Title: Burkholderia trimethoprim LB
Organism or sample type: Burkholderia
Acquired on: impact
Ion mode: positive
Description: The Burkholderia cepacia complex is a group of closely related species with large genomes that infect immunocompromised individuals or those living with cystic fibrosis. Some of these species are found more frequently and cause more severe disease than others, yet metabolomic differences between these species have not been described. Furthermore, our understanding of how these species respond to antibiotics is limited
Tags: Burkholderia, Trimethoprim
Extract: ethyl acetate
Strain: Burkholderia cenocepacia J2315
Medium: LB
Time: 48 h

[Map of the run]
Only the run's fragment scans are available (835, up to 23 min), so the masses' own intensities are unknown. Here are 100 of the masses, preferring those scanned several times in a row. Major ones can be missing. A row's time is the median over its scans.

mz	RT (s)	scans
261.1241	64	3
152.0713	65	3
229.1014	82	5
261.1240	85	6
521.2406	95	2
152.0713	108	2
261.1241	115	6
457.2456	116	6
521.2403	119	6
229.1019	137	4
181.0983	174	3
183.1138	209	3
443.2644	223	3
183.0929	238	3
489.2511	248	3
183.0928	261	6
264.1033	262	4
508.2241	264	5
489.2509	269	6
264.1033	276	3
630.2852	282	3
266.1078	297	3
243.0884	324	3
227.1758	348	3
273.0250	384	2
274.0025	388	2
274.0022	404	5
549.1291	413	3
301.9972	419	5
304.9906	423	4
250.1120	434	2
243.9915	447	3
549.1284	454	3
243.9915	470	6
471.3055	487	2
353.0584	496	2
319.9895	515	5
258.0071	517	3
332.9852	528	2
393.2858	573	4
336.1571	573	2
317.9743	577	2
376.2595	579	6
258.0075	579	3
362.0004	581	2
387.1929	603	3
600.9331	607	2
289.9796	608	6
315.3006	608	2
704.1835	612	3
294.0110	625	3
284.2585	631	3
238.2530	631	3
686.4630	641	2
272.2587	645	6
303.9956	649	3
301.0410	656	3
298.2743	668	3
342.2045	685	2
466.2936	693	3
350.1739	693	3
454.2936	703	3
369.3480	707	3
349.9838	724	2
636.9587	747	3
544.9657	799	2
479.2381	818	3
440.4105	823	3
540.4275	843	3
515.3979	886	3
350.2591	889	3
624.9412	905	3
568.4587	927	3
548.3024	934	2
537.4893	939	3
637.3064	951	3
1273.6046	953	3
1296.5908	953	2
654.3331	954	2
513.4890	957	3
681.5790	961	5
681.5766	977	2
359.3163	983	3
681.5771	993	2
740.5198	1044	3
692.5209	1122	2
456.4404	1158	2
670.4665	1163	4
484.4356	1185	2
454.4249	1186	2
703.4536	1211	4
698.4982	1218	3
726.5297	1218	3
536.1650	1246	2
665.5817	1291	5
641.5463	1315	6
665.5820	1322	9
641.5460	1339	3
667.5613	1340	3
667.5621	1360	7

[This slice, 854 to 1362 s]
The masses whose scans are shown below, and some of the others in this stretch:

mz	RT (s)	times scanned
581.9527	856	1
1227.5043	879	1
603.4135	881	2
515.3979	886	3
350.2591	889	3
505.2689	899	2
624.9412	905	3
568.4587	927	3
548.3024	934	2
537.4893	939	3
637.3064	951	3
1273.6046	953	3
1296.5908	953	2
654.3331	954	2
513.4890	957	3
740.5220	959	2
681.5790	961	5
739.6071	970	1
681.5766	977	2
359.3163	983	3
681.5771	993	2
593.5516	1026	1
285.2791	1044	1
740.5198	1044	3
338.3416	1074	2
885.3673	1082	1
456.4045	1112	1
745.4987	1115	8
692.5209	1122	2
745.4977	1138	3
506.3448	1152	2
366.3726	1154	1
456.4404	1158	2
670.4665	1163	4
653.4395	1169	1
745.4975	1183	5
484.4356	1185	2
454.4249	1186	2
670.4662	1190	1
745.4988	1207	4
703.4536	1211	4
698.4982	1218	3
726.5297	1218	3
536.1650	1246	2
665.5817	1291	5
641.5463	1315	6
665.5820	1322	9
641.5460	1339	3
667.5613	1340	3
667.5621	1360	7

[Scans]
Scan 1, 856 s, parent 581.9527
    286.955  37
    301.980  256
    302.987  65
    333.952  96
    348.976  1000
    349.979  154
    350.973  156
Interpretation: Likely inorganic or metal-containing ion. (p = 0.80)

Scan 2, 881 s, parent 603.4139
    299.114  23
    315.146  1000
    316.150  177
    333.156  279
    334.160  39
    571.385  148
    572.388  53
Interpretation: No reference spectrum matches. Tentative formulas, best first: C32H59O10+, score 0.27. Neutral losses: CH4O to 571.385.

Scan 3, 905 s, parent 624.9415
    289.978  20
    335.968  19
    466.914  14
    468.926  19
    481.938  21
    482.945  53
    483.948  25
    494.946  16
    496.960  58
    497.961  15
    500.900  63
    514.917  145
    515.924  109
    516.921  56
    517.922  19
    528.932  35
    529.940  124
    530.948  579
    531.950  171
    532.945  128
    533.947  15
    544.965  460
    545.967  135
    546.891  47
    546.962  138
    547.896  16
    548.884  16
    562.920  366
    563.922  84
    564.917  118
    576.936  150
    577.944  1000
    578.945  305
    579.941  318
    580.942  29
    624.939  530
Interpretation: Likely inorganic or metal-containing ion. (p = 0.80)

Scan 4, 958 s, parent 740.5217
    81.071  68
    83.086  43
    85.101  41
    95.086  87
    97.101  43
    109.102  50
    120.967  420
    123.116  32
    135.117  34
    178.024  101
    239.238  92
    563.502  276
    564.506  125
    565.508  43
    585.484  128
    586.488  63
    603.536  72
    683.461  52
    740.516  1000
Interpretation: Ion formula C39H76NNaO8P+; adduct and structure open. (p = 0.98).
Peaks: 81.071: C6H9+; 83.086: C6H11+; 85.101: C6H13+; 95.086: C7H11+; 97.101: C7H13+; 109.102: C8H13+; 135.117: C10H15+; 178.024: C3H10NNaO4P+; 239.238: C16H31O+; 603.536: C37H72NaO4+ (C2H4NO4P lost); 683.461: C36H69NaO8P+ (C3H7N lost); 740.516: precursor

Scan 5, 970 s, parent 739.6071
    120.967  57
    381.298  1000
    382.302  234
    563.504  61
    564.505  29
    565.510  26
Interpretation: Best ion formula, uncertain: C42H84NaO8+. This scan alone may not settle the call. (p = 0.87).
Peaks: 563.504: C34H68NaO4+ (C8H16O4 lost)

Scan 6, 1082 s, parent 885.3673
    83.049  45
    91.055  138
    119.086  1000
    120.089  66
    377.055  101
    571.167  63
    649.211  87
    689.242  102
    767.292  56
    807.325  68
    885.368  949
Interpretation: [M+H]+ of C53H58O8P2; best candidate, uncertain: CC(C)(c1ccccc1)c1ccc(OP2(=O)OCC3(CO2)COP(=O)(Oc2ccc(C(C)(C)c4ccccc4)cc2C(C)(C)c2ccccc2)OC3)c(C(C)(C)c2ccccc2)c1. This scan alone may not settle the call. (p = 0.52).
Peaks: 83.049: C5H7O+; 91.055: C7H7+; 119.086: C9H11+; 807.325: C47H53O8P2+ (C6H6 lost); 885.368: precursor
Ranked candidates for C53H58O8P2 [M+H]+: CC(C)(c1ccccc1)c1ccc(OP2(=O)OCC3(CO2)COP(=O)(Oc2ccc(C(C)(C)c4ccccc4)cc2C(C)(C)c2ccccc2)OC3)c(C(C)(C)c2ccccc2)c1 52%; not listed 48%

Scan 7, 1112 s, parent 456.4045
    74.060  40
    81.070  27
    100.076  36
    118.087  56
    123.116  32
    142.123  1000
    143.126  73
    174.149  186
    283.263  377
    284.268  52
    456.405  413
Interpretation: Best ion formula, uncertain: C27H54NO4+. (p = 0.62).
Peaks: 74.060: C3H8NO+; 118.087: C5H12NO2+; 142.123: C8H16NO+; 174.149: C9H20NO2+; 283.263: C18H35O2+ (C9H19NO2 lost); 456.405: precursor

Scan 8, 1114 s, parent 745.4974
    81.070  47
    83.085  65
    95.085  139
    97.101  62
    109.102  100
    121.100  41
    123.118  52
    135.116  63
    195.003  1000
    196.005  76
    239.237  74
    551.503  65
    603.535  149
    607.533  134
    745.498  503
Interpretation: C38H75NaO10P+; most likely C38H75O10P as [M+Na]+. No structure assigned. (p = 0.73).
Peaks: 81.070: C6H9+; 83.085: C6H11+; 95.085: C7H11+; 97.101: C7H13+; 109.102: C8H13+; 123.118: C9H15+; 195.003: C3H9NaO6P+; 239.237: C16H31O+; 603.535: C37H72NaO4+ (CH3O6P lost); 607.533: C36H72NaO5+ (C2H3O5P lost); 745.498: precursor

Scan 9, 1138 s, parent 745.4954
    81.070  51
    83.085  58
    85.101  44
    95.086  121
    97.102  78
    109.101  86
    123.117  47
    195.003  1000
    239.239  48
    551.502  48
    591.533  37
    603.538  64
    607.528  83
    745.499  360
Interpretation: C38H75NaO10P+; most likely C38H75O10P as [M+Na]+. No structure assigned. (p = 0.74). Class: Glycerophospholipids.
Peaks: 81.070: C6H9+; 83.085: C6H11+; 85.101: C6H13+; 95.086: C7H11+; 97.102: C7H13+; 123.117: C9H15+; 195.003: C3H9NaO6P+; 239.239: C16H31O+; 603.538: C37H72NaO4+ (CH3O6P lost); 607.528: C36H72NaO5+ (C2H3O5P lost); 745.499: precursor

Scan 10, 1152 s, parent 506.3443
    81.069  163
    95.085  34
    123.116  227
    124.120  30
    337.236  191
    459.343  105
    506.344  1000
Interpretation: Best ion formula, uncertain: C27H49NNaO6+. (p = 0.66)

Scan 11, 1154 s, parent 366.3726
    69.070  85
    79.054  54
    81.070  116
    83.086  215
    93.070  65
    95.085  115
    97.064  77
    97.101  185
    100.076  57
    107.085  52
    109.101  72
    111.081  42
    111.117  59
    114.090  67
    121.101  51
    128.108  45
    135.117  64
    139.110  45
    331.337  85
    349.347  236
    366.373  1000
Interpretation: C24H48NO+; most likely C24H47NO as [M+H]+. No structure assigned. (p = 0.91). Class: Fatty Acyls.
Peaks: 69.070: C5H9+; 79.054: C6H7+; 81.070: C6H9+; 83.086: C6H11+; 93.070: C7H9+; 95.085: C7H11+; 97.064: C6H9O+; 97.101: C7H13+; 100.076: C5H10NO+; 107.085: C8H11+; 109.101: C8H13+; 111.081: C7H11O+; 111.117: C8H15+; 114.090: C6H12NO+; 121.101: C9H13+; 128.108: C7H14NO+; 135.117: C10H15+; 331.337: C24H43+ (H2O + NH3 lost); 349.347: C24H45O+ (NH3 lost); 366.373: precursor

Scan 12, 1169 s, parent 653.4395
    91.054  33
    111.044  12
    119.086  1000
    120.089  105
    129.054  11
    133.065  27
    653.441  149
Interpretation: Best ion formula, uncertain: C40H61O7+. This ion alone may not settle the call. (p = 0.70).
Peaks: 119.086: C9H11+; 653.441: precursor

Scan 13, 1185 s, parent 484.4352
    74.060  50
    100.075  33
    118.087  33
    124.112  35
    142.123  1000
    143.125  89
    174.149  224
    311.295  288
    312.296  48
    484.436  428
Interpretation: Best ion formula, uncertain: C29H58NO4+. (p = 0.82).
Peaks: 74.060: C3H8NO+; 142.123: C8H16NO+; 174.149: C9H20NO2+; 311.295: C20H39O2+ (C9H19NO2 lost); 484.436: precursor

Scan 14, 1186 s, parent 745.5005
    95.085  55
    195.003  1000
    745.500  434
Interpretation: C38H75NaO10P+; most likely C38H75O10P as [M+Na]+. No structure assigned. (p = 0.88). Class: Glycerophospholipids. This scan alone may not settle the call.
Peaks: 95.085: C7H11+; 195.003: C3H9NaO6P+; 745.500: precursor

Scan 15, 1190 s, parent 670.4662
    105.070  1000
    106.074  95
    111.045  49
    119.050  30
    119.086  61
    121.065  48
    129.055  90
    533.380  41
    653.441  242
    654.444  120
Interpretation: C40H64NO7+; most likely C40H60O7 as [M+NH4]+. No structure assigned. (p = 0.77).
Peaks: 105.070: C8H9+; 111.045: C6H7O2+; 119.086: C9H11+; 121.065: C8H9O+; 129.055: C6H9O3+; 653.441: C40H61O7+ (NH3 lost)
Ranked candidates for C40H60O7 [M+NH4]+: CCCCCCCCCCCCCCCCCC(=O)OCC(O)C1OC(c2ccc(C)cc2)OC2COC(c3ccc(C)cc3)OC21 48%; not listed 52%

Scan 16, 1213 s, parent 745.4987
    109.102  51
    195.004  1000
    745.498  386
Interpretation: C38H75NaO10P+; most likely C38H75O10P as [M+Na]+. No structure assigned. This scan alone may not settle the call. (p = 0.90).
Peaks: 109.102: C8H13+; 195.004: C3H9NaO6P+; 745.498: precursor

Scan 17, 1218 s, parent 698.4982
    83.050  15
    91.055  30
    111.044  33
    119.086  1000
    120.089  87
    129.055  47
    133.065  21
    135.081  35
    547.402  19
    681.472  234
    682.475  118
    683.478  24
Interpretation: C42H68NO7+; most likely C42H64O7 as [M+NH4]+. No structure assigned. (p = 0.72).
Peaks: 119.086: C9H11+; 129.055: C6H9O3+; 681.472: C42H65O7+ (NH3 lost); 682.475: C41H64NO7+ (CH4 lost)
Ranked candidates for C42H64O7 [M+NH4]+: CCCCCCCCCCCCCCCCCC(=O)OCC(O)C1OC(c2ccc(C)c(C)c2)OC2COC(c3ccc(C)c(C)c3)OC21 33%; not listed 67%

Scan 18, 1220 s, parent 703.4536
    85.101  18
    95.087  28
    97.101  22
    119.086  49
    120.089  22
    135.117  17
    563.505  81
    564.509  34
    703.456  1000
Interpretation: Best ion formula, uncertain: C42H64NaO7+. This ion alone may not settle the call.

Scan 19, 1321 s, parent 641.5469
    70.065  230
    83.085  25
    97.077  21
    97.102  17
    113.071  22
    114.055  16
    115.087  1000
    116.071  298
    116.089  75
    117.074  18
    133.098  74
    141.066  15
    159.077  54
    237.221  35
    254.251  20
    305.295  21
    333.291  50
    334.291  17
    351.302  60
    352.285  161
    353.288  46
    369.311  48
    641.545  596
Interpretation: C37H73N2O6+; most likely C37H72N2O6 as [M+H]+. No structure assigned. (p = 0.84).
Peaks: 70.065: C4H8N+; 115.087: C5H11N2O+; 116.071: C5H10NO2+; 133.098: C5H13N2O2+; 159.077: C6H11N2O3+; 333.291: C21H37N2O+; 351.302: C21H39N2O2+; 352.285: C21H38NO3+; 369.311: C21H41N2O3+; 641.545: precursor

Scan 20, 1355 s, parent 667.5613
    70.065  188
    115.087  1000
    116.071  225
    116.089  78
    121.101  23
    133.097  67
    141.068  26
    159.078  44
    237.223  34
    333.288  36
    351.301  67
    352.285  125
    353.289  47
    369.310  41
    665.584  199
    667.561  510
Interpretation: C39H75N2O6+; most likely C39H74N2O6 as [M+H]+. No structure assigned. (p = 0.87). Class: Carboxylic acids and derivatives.
Peaks: 70.065: C4H8N+; 115.087: C5H11N2O+; 116.071: C5H10NO2+; 133.097: C5H13N2O2+; 159.078: C6H11N2O3+; 351.301: C21H39N2O2+; 352.285: C21H38NO3+; 369.310: C21H41N2O3+; 667.561: precursor
Ranked candidates for C39H74N2O6 [M+H]+: CCCCCCC=CCCCCCCCC(O)CC(=O)OC(CCCCCCCCCCCCC)CC(=O)NC(CCCN)C(=O)O (in silico) 11%; not listed 89%

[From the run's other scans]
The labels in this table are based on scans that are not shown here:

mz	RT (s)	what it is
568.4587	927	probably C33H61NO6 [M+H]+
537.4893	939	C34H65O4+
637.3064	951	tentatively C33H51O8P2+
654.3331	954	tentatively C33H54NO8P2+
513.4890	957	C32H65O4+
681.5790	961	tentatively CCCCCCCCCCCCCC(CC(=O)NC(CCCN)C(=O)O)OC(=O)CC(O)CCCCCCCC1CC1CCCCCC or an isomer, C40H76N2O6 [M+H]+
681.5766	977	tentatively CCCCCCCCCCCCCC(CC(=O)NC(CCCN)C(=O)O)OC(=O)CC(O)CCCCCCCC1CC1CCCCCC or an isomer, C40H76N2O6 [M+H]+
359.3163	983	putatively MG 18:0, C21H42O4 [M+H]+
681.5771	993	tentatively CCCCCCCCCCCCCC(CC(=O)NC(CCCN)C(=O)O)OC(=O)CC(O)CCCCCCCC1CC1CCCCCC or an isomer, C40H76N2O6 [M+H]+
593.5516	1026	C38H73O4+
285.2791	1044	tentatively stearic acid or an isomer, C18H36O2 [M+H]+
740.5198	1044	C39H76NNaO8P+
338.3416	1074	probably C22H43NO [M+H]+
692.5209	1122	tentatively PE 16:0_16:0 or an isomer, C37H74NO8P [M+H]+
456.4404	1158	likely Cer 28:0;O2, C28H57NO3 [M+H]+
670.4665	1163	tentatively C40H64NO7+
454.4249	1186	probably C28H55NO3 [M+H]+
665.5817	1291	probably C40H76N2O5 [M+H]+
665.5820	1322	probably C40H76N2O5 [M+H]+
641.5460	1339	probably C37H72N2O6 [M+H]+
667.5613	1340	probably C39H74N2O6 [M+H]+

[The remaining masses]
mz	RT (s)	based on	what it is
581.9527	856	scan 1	probably an inorganic or metal-containing ion
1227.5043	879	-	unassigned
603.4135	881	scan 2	unassigned
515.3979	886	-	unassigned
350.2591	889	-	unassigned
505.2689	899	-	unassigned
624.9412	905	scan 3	probably an inorganic or metal-containing ion
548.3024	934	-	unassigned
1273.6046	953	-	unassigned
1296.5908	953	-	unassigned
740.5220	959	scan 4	C39H76NNaO8P+
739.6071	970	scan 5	tentatively C42H84NaO8+
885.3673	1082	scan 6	tentatively CC(C)(c1ccccc1)c1ccc(OP2(=O)OCC3(CO2)COP(=O)(Oc2ccc(C(C)(C)c4ccccc4)cc2C(C)(C)c2ccccc2)OC3)c(C(C)(C)c2ccccc2)c1, C53H58O8P2 [M+H]+, usually a lab contaminant
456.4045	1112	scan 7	tentatively C27H54NO4+
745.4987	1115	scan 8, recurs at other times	probably C38H75O10P [M+Na]+ (perhaps background, or a peak's tail)
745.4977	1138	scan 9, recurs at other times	probably C38H75O10P [M+Na]+ (perhaps background, or a peak's tail)
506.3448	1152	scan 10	tentatively C27H49NNaO6+
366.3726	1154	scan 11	probably C24H47NO [M+H]+
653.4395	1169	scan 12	tentatively C40H61O7+
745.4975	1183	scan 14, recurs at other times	probably C38H75O10P [M+Na]+ (perhaps background, or a peak's tail)
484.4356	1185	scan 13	tentatively C29H58NO4+
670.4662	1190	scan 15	probably C40H60O7 [M+NH4]+
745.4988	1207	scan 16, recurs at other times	probably C38H75O10P [M+Na]+ (perhaps background, or a peak's tail)
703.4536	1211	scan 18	tentatively C42H64NaO7+
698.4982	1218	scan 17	probably C42H64O7 [M+NH4]+
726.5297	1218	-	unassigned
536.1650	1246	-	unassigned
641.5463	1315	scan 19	probably C37H72N2O6 [M+H]+
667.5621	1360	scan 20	probably C39H74N2O6 [M+H]+